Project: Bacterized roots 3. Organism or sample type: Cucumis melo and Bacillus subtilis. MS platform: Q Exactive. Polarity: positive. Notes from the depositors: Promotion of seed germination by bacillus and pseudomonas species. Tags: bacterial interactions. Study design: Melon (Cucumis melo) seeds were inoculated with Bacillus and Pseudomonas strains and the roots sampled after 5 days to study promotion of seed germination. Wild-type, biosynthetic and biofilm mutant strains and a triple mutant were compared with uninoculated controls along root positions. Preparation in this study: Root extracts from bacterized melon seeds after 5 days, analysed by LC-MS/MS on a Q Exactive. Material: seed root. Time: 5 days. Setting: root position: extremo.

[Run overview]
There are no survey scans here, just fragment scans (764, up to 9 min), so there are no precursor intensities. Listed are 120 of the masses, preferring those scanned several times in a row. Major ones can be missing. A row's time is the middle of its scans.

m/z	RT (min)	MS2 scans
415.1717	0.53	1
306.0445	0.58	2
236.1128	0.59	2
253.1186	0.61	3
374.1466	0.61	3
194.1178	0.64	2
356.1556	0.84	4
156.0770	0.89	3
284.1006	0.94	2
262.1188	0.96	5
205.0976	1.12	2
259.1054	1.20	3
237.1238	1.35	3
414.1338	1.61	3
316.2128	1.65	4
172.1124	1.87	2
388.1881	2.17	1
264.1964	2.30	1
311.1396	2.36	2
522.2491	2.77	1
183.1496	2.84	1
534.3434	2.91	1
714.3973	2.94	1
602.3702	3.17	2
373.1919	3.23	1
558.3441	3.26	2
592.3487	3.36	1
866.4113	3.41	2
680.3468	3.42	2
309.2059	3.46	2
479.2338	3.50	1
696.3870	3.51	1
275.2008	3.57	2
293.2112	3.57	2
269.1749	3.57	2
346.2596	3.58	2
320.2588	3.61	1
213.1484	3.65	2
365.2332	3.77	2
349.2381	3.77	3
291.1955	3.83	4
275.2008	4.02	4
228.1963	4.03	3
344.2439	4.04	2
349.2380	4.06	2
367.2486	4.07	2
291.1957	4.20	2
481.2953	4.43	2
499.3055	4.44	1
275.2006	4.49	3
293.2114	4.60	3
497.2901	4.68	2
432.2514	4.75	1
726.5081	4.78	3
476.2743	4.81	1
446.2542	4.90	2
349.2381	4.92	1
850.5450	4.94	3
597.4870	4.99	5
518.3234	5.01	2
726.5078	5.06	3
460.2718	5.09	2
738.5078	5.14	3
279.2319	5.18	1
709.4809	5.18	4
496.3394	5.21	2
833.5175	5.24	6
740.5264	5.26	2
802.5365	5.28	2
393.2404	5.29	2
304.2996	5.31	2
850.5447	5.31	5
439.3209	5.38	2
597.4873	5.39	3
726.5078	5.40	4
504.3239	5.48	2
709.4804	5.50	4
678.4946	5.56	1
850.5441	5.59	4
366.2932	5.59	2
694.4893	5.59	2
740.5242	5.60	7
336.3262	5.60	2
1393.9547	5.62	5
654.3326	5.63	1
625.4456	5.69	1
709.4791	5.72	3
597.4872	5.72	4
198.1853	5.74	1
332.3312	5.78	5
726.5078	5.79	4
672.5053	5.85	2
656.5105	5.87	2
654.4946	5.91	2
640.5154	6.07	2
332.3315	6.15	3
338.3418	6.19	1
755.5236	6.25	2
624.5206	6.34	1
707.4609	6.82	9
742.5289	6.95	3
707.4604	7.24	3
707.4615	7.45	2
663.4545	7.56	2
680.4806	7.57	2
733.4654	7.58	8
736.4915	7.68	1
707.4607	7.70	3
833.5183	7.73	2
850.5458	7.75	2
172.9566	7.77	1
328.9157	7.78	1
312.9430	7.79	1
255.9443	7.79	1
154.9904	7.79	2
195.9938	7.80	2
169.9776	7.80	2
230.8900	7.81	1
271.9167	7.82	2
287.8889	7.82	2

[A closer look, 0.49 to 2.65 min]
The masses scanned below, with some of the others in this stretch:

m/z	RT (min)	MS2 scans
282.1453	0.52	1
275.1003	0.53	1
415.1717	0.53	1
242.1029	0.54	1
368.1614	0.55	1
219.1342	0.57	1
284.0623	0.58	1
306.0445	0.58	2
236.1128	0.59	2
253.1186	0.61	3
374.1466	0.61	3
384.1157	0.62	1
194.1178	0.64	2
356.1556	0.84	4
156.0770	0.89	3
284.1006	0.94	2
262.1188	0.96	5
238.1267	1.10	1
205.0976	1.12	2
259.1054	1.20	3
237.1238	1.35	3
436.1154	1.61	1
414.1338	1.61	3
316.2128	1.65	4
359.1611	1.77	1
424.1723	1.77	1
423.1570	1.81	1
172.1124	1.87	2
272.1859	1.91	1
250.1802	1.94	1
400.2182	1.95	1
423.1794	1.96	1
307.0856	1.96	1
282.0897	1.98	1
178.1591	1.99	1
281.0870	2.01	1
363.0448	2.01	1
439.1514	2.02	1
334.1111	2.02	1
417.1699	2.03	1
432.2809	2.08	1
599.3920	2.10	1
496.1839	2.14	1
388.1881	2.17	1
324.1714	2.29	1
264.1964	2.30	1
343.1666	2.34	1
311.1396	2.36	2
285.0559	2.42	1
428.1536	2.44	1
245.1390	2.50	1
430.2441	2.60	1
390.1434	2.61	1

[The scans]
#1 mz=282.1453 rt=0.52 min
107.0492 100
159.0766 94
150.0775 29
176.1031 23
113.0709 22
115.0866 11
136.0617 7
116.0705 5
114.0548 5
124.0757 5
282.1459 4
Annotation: C13H20N3O4+; most likely C13H19N3O4 as [M+H]+. No structure assigned. Class: Carboxylic acids and derivatives.
Assigned peaks:
107.0492 C7H7O+ loss of C6H13N3O3
113.0709 C5H9N2O+ loss of C8H11NO3
114.0548 C5H8NO2+ loss of C8H12N2O2
115.0866 C5H11N2O+ loss of C8H9NO3
116.0705 C5H10NO2+ loss of C8H10N2O2
124.0757 C7H10NO+ loss of C6H10N2O3
159.0766 C6H11N2O3+ loss of C7H9NO
176.1031 C6H14N3O3+ loss of C7H6O
282.1459 C13H20N3O4+ precursor
Ranked candidates for C13H19N3O4 [M+H]+:
NC(=O)NCCCC(NCc1ccccc1O)C(=O)O: 0.08
NC(=O)NCCCC(NCc1ccc(O)cc1)C(=O)O (in silico): 0.06
not listed: 0.86

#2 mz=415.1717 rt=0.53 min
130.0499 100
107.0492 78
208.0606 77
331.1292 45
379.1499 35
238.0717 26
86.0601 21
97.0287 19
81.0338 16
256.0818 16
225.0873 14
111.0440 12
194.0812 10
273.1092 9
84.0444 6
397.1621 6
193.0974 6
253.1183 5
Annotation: C18H27N2O9+; most likely C18H26N2O9 as [M+H]+. No structure assigned. Class: Carboxylic acids and derivatives.
Assigned peaks:
81.0338 C5H5O+
84.0444 C4H6NO+
86.0601 C4H8NO+
97.0287 C5H5O2+
107.0492 C7H7O+
111.0440 C6H7O2+
130.0499 C5H8NO3+
193.0974 C10H13N2O2+
194.0812 C10H12NO3+
208.0606 C10H10NO4+
225.0873 C10H13N2O4+ loss of C8H14O5
238.0717 C11H12NO5+ loss of C7H15NO4
253.1183 C12H17N2O4+ loss of C6H10O5
256.0818 C11H14NO6+ loss of C7H13NO3
273.1092 C11H17N2O6+ loss of C7H10O3
331.1292 C17H19N2O5+
379.1499 C18H23N2O7+ loss of 2 H2O
397.1621 C18H25N2O8+ loss of H2O

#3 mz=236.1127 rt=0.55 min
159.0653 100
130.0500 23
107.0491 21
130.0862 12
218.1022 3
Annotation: Ion formula C9H18NO6+; adduct and structure open.
Assigned peaks:
107.0491 C7H7O+
159.0653 C7H11O4+ loss of C2H7NO2

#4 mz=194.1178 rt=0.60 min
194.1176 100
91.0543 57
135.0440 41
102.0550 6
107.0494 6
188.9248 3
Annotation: Ion formula C11H16NO2+; adduct and structure open.
Assigned peaks:
91.0543 C7H7+ loss of C4H9NO2
102.0550 C4H8NO2+ loss of C7H8
107.0494 C7H7O+ loss of C4H9NO
135.0440 C8H7O2+ loss of C3H9N
194.1176 C11H16NO2+ precursor
Ranked candidates for C11H16NO2 [M]+:
benzyl-(carboxymethyl)-dimethylazanium, C[N+](C)(CC(=O)O)Cc1ccccc1: 0.06
(4-carboxyphenyl)methyl-trimethylazanium, C[N+](C)(C)Cc1ccc(C(=O)O)cc1: 0.04
not listed: 0.90

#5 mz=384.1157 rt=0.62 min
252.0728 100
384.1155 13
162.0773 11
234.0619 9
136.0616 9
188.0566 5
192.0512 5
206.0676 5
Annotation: Neutral formula C14H17N5O8 ([M+H]+); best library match S-N6-succinyladenosine, SMILES O=C(O)CC(Nc1ncnc2c1ncn2C1OC(CO)C(O)C1O)C(=O)O. (Nucleosides, nucleotides, and analogues / Purine nucleosides).
Assigned peaks:
136.0616 C5H6N5+ protonated adenine
162.0773 C7H8N5+
188.0566 C8H6N5O+ loss of C6H12O7
206.0676 C8H8N5O2+ loss of C6H10O6
252.0728 C9H10N5O4+ (piece *n1cnc2c(NC(CC(=O)O)C(=O)O)ncnc21)
384.1155 C14H18N5O8+ precursor

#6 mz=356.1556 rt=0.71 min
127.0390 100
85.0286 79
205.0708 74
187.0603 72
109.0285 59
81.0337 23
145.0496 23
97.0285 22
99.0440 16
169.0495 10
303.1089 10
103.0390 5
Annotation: C13H26NO10+; most likely C13H22O10 as [M+NH4]+. No structure assigned.
Assigned peaks:
81.0337 C5H5O+
85.0286 C4H5O2+
97.0285 C5H5O2+
99.0440 C5H7O2+
103.0390 C4H7O3+
109.0285 C6H5O2+
127.0390 C6H7O3+
145.0496 C6H9O4+
169.0495 C8H9O4+
187.0603 C8H11O5+
205.0708 C8H13O6+ loss of C5H13NO4
303.1089 C13H19O8+ loss of 2 H2O + NH3

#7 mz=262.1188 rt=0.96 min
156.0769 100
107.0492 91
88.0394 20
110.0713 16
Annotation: C13H16N3O3+; most likely C13H15N3O3 as [M+H]+. No structure assigned. Class: Carboxylic acids and derivatives.
Assigned peaks:
88.0394 C3H6NO2+ loss of C10H10N2O
107.0492 C7H7O+ loss of C6H9N3O2
110.0713 C5H8N3+ loss of C8H8O3
156.0769 C6H10N3O2+ loss of C7H6O

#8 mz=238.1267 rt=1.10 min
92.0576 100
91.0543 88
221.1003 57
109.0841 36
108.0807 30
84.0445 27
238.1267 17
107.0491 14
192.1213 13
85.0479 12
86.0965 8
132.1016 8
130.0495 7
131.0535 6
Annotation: C12H17N2O3+; most likely C12H16N2O3 as [M+H]+. No structure assigned. Class: Carboxylic acids and derivatives. What was isolated is the M+1 isotope of that ion.

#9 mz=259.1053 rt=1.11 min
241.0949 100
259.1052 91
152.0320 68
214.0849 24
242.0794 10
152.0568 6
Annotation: C12H16N2NaO3+; most likely C12H16N2O3 as [M+Na]+. No structure assigned. Class: Carboxylic acids and derivatives.
Assigned peaks:
152.0320 C5H7NNaO3+ loss of C7H9N
214.0849 C11H13NNaO2+ loss of CH3NO
241.0949 C12H14N2NaO2+ loss of H2O
242.0794 C12H13NNaO3+ loss of NH3
259.1052 C12H16N2NaO3+ precursor
Ranked candidates for C12H16N2O3 [M+Na]+:
2-amino-5-(benzylamino)-5-oxopentanoic acid, NC(CCC(=O)NCc1ccccc1)C(=O)O (in silico): 0.13
2-amino-5-(4-methylanilino)-5-oxopentanoic acid, Cc1ccc(NC(=O)CCC(N)C(=O)O)cc1: 0.12
not listed: 0.75

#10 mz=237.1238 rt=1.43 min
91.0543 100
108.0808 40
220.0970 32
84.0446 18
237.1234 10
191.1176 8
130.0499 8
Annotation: C12H17N2O3+; most likely C12H16N2O3 as [M+H]+. No structure assigned. Class: Carboxylic acids and derivatives.
Assigned peaks:
84.0446 C4H6NO+ loss of C8H11NO2
91.0543 C7H7+ loss of C5H10N2O3
108.0808 C7H10N+ loss of C5H7NO3
130.0499 C5H8NO3+ loss of C7H9N
191.1176 C11H15N2O+ loss of CH2O2
220.0970 C12H14NO3+ loss of NH3
237.1234 C12H17N2O3+ precursor
Ranked candidates for C12H16N2O3 [M+H]+:
2-amino-5-(benzylamino)-5-oxopentanoic acid, NC(CCC(=O)NCc1ccccc1)C(=O)O (in silico): 0.22
not listed: 0.78

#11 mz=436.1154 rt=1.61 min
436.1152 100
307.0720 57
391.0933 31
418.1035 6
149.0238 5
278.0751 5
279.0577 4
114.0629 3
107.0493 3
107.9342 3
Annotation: C17H23N3NaO7S+; most likely C17H23N3O7S as [M+Na]+. No structure assigned. Class: Carboxylic acids and derivatives. This scan alone may not settle the call.
Assigned peaks:
107.0493 C7H7O+
149.0238 C8H5O3+
279.0577 C16H11N2OS+
307.0720 C12H16N2NaO4S+ loss of C5H7NO3
391.0933 C16H20N2NaO6S+ loss of CH3NO
418.1035 C17H21N3NaO6S+ loss of H2O
436.1152 C17H23N3NaO7S+ precursor
Ranked candidates for C17H23N3O7S [M+Na]+:
S-(4-Hydroxybenzyl)glutathione, NC(CCC(=O)NC(CSCc1ccc(O)cc1)C(=O)NCC(=O)O)C(=O)O: 0.16
not listed: 0.84

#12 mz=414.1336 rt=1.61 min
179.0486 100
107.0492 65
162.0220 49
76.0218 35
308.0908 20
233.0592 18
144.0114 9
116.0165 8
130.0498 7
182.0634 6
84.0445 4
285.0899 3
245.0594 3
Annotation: Elutes with scan 11, and together they fit one molecule, C17H23N3O7S, as [M+Na]+ there and [M+H]+ here. Tentatively S-(4-Hydroxybenzyl)glutathione, NC(CCC(=O)NC(CSCc1ccc(O)cc1)C(=O)NCC(=O)O)C(=O)O or a related isomer (C17H23N3O7S, [M+H]+). Class: Carboxylic acids and derivatives.
Assigned peaks:
76.0218 C2H6NS+
107.0492 C7H7O+
116.0165 C4H6NOS+
130.0498 C5H8NO3+
144.0114 C5H6NO2S+
162.0220 C5H8NO3S+
182.0634 C9H12NOS+
308.0908 C10H18N3O6S+ loss of C7H6O
Ranked candidates for C17H23N3O7S [M+H]+:
S-(4-Hydroxybenzyl)glutathione, NC(CCC(=O)NC(CSCc1ccc(O)cc1)C(=O)NCC(=O)O)C(=O)O: 0.17
NC(CCC(=O)NC(CSCc1ccccc1O)C(=O)NCC(=O)O)C(=O)O: 0.03
not listed: 0.80

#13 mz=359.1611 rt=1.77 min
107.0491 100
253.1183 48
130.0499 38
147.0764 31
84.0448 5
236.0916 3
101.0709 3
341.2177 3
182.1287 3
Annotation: C19H23N2O5+; most likely C19H22N2O5 as [M+H]+. No structure assigned. Class: Carboxylic acids and derivatives.
Assigned peaks:
84.0448 C4H6NO+
107.0491 C7H7O+
130.0499 C5H8NO3+
147.0764 C5H11N2O3+
253.1183 C12H17N2O4+ loss of C7H6O

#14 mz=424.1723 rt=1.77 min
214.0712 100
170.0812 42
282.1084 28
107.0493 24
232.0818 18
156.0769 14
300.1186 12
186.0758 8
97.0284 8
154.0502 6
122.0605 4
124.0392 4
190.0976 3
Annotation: Best ion formula, uncertain: C19H26N3O8+.
Assigned peaks:
97.0284 C5H5O2+
107.0493 C7H7O+
122.0605 C7H8NO+
154.0502 C7H8NO3+
156.0769 C6H10N3O2+
170.0812 C8H12NO3+
186.0758 C8H12NO4+
214.0712 C9H12NO5+
232.0818 C9H14NO6+ loss of C10H12N2O2
282.1084 C12H16N3O5+ loss of C7H10O3
300.1186 C12H18N3O6+ loss of C7H8O2

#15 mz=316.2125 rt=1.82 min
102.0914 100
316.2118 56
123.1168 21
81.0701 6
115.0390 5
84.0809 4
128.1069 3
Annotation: C16H30NO5+; most likely C16H29NO5 as [M+H]+. No structure assigned. Class: Fatty Acyls.
Assigned peaks:
81.0701 C6H9+
84.0809 C5H10N+
102.0914 C5H12NO+
115.0390 C5H7O3+
123.1168 C9H15+ loss of C7H15NO5
316.2118 C16H30NO5+ precursor
Ranked candidates for C16H29NO5 [M+H]+:
COC(=O)CCC(=O)OCCN1C(C)(C)CC(O)CC1(C)C: 0.11
CC1(C)CC(OC(=O)CCCC(=O)O)CC(C)(C)N1CCO (in silico): 0.03
COC(=O)CCC(=O)OC1CC(C)(C)N(CCO)C(C)(C)C1 (in silico): 0.03
not listed: 0.83

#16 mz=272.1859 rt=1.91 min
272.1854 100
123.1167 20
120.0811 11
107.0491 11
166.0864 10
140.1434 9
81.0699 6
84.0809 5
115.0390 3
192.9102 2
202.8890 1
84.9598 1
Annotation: C14H26NO4+; most likely C14H25NO4 as [M+H]+. No structure assigned.
Assigned peaks:
81.0699 C6H9+ loss of C8H17NO4
84.0809 C5H10N+ loss of C9H16O4
107.0491 C7H7O+
115.0390 C5H7O3+ loss of C9H19NO
120.0811 C8H10N+
123.1167 C9H15+ loss of C5H11NO4
140.1434 C9H18N+ loss of C5H8O4
272.1854 C14H26NO4+ precursor
Ranked candidates for C14H25NO4 [M+H]+:
CC1(C)CC(OC(=O)CCCC(=O)O)CC(C)(C)N1: 0.42
COC(=O)CCC(=O)OC1CC(C)(C)NC(C)(C)C1: 0.20
CC(CC(=O)OC1CC(C)(C)NC(C)(C)C1)C(=O)O: 0.04
not listed: 0.34

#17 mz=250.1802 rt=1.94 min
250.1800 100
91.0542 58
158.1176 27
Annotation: C15H24NO2+; most likely C15H24NO2 as [M]+. No structure assigned. Class: Benzene and substituted derivatives.
Assigned peaks:
91.0542 C7H7+ loss of C8H17NO2
158.1176 C8H16NO2+ loss of C7H8
250.1800 C15H24NO2+ precursor
Ranked candidates for C15H24NO2 [M]+:
C[N+](C)(CCCCCC(=O)O)Cc1ccccc1 (in silico): 0.23
not listed: 0.77

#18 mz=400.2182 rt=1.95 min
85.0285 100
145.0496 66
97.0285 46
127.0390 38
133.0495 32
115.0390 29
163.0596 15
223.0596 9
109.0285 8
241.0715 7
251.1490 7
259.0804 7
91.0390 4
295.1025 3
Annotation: C16H34NO10+; most likely C16H30O10 as [M+NH4]+. No structure assigned. Class: Fatty Acyls.
Assigned peaks:
85.0285 C4H5O2+
97.0285 C5H5O2+
109.0285 C6H5O2+
115.0390 C5H7O3+
127.0390 C6H7O3+
133.0495 C5H9O4+
145.0496 C6H9O4+
163.0596 C6H11O5+
251.1490 C11H23O6+ loss of C5H11NO4
Ranked candidates for C16H30O10 [M+NH4]+:
CC(C)CCOC1OC(COC2OCC(O)C(O)C2O)C(O)C(O)C1O: 0.10
CCCCCOC1OC(COC2OCC(O)C(O)C2O)C(O)C(O)C1O (in silico): 0.08
not listed: 0.82

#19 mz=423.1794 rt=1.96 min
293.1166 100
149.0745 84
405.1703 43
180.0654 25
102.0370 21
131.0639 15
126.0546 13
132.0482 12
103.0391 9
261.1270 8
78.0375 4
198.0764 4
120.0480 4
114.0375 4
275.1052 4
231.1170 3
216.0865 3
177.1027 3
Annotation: C17H31N2O8S+; most likely C17H30N2O8S as [M+H]+. No structure assigned.
Assigned peaks:
78.0375 C2H8NS+
102.0370 C4H8NS+
126.0546 C6H8NO2+
131.0639 C5H11N2S+
132.0482 C5H10NOS+
149.0745 C5H13N2OS+
180.0654 C9H10NO3+
261.1270 C11H21N2O3S+ loss of C6H10O5
293.1166 C11H21N2O5S+ loss of C6H10O3
405.1703 C17H29N2O7S+ loss of H2O
Ranked candidates for C17H30N2O8S [M+H]+:
CC(C)(CO)C(O)C(=O)NCCC(=O)NCCSC(=O)CC(O)CCC(=O)O: 0.11
CC(O)(CC(=O)O)CC(=O)SCCNC(=O)CCNC(=O)C(O)C(C)(C)CO (in silico): 0.05
not listed: 0.84

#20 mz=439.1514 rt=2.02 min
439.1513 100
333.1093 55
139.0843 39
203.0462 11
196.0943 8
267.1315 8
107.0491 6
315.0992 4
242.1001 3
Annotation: C18H28N2NaO7S+; most likely C18H28N2O7S as [M+Na]+. No structure assigned.
Assigned peaks:
107.0491 C7H7O+
139.0843 C5H12N2NaO+
196.0943 C8H15NNaO3+
267.1315 C11H20N2NaO4+ loss of C7H8O3S
315.0992 C11H20N2NaO5S+ loss of C7H8O2
333.1093 C11H22N2NaO6S+ loss of C7H6O
439.1513 C18H28N2NaO7S+ precursor
Ranked candidates for C18H28N2O7S [M+Na]+:
CC(C)(CO)C(O)C(=O)NCCC(=O)NCCS(=O)(=O)Cc1ccc(O)cc1 (in silico): 0.21
not listed: 0.79

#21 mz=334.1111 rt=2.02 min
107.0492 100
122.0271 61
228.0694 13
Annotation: C17H20NO4S+; most likely C17H19NO4S as [M+H]+. No structure assigned. Class: Carboxylic acids and derivatives.
Assigned peaks:
107.0492 C7H7O+
122.0271 C3H8NO2S+
228.0694 C10H14NO3S+ loss of C7H6O

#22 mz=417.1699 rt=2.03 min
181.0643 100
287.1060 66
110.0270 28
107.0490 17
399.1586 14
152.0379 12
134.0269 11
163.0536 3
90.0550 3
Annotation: Appears at about the same time as scan 20, and the two masses fit one molecule, C18H28N2O7S, as [M+Na]+ there and [M+H]+ here. That would make the ion C18H29N2O7S+.
Assigned peaks:
107.0490 C7H7O+
110.0270 C2H8NO2S+
134.0269 C4H8NO2S+
152.0379 C4H10NO3S+
287.1060 C12H19N2O4S+ loss of C6H10O3
399.1586 C18H27N2O6S+ loss of H2O

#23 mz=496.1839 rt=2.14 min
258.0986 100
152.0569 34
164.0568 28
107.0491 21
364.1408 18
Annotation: Precursor loses C5H8O4 to 364.1408. Low-mass fragments fit 164.0568 C6H6N5O+, 107.0491 C7H7O+. No confident formula. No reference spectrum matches.

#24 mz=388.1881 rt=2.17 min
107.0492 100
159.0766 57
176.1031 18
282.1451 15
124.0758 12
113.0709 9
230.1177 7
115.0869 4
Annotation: Low-mass fragments fit 159.0766 C6H11N2O3+, 124.0758 C7H10NO+, 113.0709 C5H9N2O+, 107.0492 C7H7O+. Candidate ion formulas, none certain: C20H26N3O5+ 0.24. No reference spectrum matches.

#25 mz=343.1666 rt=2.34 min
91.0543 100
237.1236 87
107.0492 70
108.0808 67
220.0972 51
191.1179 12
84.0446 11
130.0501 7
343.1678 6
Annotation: C19H23N2O4+; most likely C19H22N2O4 as [M+H]+. No structure assigned. Class: Carboxylic acids and derivatives.
Assigned peaks:
84.0446 C4H6NO+
91.0543 C7H7+
107.0492 C7H7O+
108.0808 C7H10N+
130.0501 C5H8NO3+
191.1179 C11H15N2O+ loss of C8H8O3
220.0972 C12H14NO3+ loss of C7H9NO
237.1236 C12H17N2O3+ loss of C7H6O
343.1678 C19H23N2O4+ precursor
Ranked candidates for C19H22N2O4 [M+H]+:
O=C(CCC(NCc1ccccc1O)C(=O)O)NCc1ccccc1 (in silico): 0.13
not listed: 0.87

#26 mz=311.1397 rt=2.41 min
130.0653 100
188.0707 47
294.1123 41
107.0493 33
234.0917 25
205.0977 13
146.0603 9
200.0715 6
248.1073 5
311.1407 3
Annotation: Tentatively O=C(O)C(Cc1c[nH]c2ccccc12)NCc1ccc(O)cc1 or a related isomer (C18H18N2O3, [M+H]+).
Assigned peaks:
107.0493 C7H7O+
130.0653 C9H8N+ loss of C9H11NO3
146.0603 C9H8NO+ loss of C9H11NO2
188.0707 C11H10NO2+ loss of C7H9NO
200.0715 C12H10NO2+ loss of C6H9NO
205.0977 C11H13N2O2+ loss of C7H6O
234.0917 C16H12NO+ loss of C2H7NO2
248.1073 C17H14NO+ loss of CH5NO2
294.1123 C18H16NO3+ loss of NH3
311.1407 C18H19N2O3+ precursor
Ranked candidates for C18H18N2O3 [M+H]+:
O=C(O)C(Cc1c[nH]c2ccccc12)NCc1ccc(O)cc1: 0.31
not listed: 0.69

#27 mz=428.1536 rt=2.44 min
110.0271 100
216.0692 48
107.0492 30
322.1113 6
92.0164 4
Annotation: Candidate ion formulas, none certain: C23H26NO5S+ 0.76. Top candidate: [M+H]+ of C23H25NO5S. If C23H26NO5S+: fragment formulas: 322.1113 C16H20NO4S+, 216.0692 C9H14NO3S+, 110.0271 C2H8NO2S+, 107.0492 C7H7O+. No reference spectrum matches.

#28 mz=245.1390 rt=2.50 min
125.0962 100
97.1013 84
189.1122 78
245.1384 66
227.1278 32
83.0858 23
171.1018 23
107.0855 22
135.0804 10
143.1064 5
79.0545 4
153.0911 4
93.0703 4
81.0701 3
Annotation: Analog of Diethyl 2-methyl-3-oxosuccinate (CCOC(=O)C(=O)C(C)C(=O)OCC); mass difference +42.0470, +C3H6. So [M+H]+ of C12H20O5. The formula is firmer than the structure.
Assigned peaks:
79.0545 C6H7+ loss of C6H14O5
81.0701 C6H9+ loss of C6H12O5
83.0858 C6H11+ loss of C6H10O5
93.0703 C7H9+ loss of C5H12O5
97.1013 C7H13+ loss of C5H8O5
107.0855 C8H11+ loss of C4H10O5
125.0962 C8H13O+ loss of C4H8O4
135.0804 C9H11O+
153.0911 C9H13O2+ loss of C3H8O3
171.1018 C9H15O3+ loss of C3H6O2
189.1122 C9H17O4+ loss of C3H4O
245.1384 C12H21O5+ precursor

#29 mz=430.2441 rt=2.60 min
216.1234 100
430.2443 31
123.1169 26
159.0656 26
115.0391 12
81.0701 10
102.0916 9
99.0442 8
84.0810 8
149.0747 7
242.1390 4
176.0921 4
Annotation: Ion formula C21H36NO8+; adduct and structure open. Class: Carboxylic acids and derivatives.
Assigned peaks:
81.0701 C6H9+
84.0810 C5H10N+
99.0442 C5H7O2+
102.0916 C5H12NO+
115.0391 C5H7O3+
123.1169 C9H15+
159.0656 C7H11O4+
216.1234 C10H18NO4+
430.2443 C21H36NO8+ precursor

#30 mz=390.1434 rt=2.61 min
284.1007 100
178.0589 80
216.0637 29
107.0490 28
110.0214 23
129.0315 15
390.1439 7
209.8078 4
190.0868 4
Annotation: C20H21N3NaO4+; most likely C20H21N3O4 as [M+Na]+. No structure assigned.
Assigned peaks:
107.0490 C7H7O+
110.0214 C3H5NNaO2+
129.0315 C7H6NaO+
178.0589 C6H9N3NaO2+
216.0637 C10H11NNaO3+ loss of C10H10N2O
284.1007 C13H15N3NaO3+ loss of C7H6O
390.1439 C20H21N3NaO4+ precursor

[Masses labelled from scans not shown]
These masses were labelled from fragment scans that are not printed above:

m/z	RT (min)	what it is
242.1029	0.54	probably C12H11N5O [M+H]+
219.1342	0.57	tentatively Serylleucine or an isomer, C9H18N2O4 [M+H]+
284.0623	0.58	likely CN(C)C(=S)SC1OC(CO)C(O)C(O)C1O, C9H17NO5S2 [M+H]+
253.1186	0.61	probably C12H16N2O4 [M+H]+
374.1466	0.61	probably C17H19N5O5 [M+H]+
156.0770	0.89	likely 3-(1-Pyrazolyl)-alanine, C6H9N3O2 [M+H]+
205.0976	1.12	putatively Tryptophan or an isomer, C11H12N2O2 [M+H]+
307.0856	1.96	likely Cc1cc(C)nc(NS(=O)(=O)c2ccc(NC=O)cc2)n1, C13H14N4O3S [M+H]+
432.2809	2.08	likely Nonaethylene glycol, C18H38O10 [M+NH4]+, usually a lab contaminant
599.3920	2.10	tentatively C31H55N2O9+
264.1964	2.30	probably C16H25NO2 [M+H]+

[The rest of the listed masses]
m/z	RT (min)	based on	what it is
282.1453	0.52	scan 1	probably C13H19N3O4 [M+H]+
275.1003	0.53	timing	probably [M+Na]+ of the molecule that gives 253.1186 (C12H16N2O4)
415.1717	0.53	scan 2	probably C18H26N2O9 [M+H]+
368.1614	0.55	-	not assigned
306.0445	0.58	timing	probably [M+Na]+ of the molecule that gives 284.0623 (likely CN(C)C(=S)SC1OC(CO)C(O)C(O)C1O)
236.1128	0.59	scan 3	C9H18NO6+
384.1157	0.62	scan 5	putatively S-N6-succinyladenosine, C14H17N5O8 [M+H]+
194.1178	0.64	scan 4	C11H16NO2+
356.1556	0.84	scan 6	probably C13H22O10 [M+NH4]+
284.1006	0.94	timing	probably [M+Na]+ of the molecule that gives 262.1188 (C13H15N3O3)
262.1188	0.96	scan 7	probably C13H15N3O3 [M+H]+
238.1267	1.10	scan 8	perhaps an isotope peak of C12H17N2O3+
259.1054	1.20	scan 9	probably C12H16N2O3 [M+Na]+
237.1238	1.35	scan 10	probably C12H16N2O3 [M+H]+
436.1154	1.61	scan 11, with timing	probably [M+Na]+ of the molecule that gives 414.1338 (tentatively S-(4-Hydroxybenzyl)glutathione or an isomer)
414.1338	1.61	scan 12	tentatively S-(4-Hydroxybenzyl)glutathione or an isomer, C17H23N3O7S [M+H]+
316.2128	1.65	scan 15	probably C16H29NO5 [M+H]+
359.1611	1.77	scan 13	probably C19H22N2O5 [M+H]+
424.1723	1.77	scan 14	tentatively C19H26N3O8+
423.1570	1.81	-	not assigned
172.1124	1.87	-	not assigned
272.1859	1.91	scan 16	probably C14H25NO4 [M+H]+
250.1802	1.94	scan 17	probably C15H24NO2 [M]+
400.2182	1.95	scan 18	probably C16H30O10 [M+NH4]+
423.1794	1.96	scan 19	probably C17H30N2O8S [M+H]+
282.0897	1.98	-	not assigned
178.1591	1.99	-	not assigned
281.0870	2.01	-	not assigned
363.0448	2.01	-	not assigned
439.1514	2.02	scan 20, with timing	probably [M+Na]+ of the molecule that gives 417.1699 (C18H28N2O7S)
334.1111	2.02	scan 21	probably C17H19NO4S [M+H]+
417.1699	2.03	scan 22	probably C18H28N2O7S [M+H]+
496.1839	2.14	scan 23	not assigned
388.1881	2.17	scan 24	not assigned
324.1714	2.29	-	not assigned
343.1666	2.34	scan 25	probably C19H22N2O4 [M+H]+
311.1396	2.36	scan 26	tentatively O=C(O)C(Cc1c[nH]c2ccccc12)NCc1ccc(O)cc1 or an isomer, C18H18N2O3 [M+H]+
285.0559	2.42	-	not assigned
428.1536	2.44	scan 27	not assigned
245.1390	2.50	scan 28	probably C12H20O5 [M+H]+
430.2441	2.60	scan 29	C21H36NO8+
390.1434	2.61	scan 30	probably C20H21N3O4 [M+Na]+

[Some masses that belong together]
- At 0.58 min, 2 masses probably come from one molecule, likely CN(C)C(=S)SC1OC(CO)C(O)C(O)C1O (C9H17NO5S2): 284.0623 [M+H]+ and 306.0445 [M+Na]+.
- At 0.61 min, 2 masses probably come from one molecule, C12H16N2O4: 253.1186 [M+H]+ and 275.1003 [M+Na]+.
- At 0.96 min, 2 masses probably come from one molecule, C13H15N3O3: 262.1188 [M+H]+ and 284.1006 [M+Na]+.
- At 1.61 min, 2 masses probably come from one molecule, tentatively S-(4-Hydroxybenzyl)glutathione or an isomer (C17H23N3O7S): 414.1338 [M+H]+ and 436.1154 [M+Na]+.
- At 2.03 min, 2 masses probably come from one molecule, C18H28N2O7S: 417.1699 [M+H]+ and 439.1514 [M+Na]+.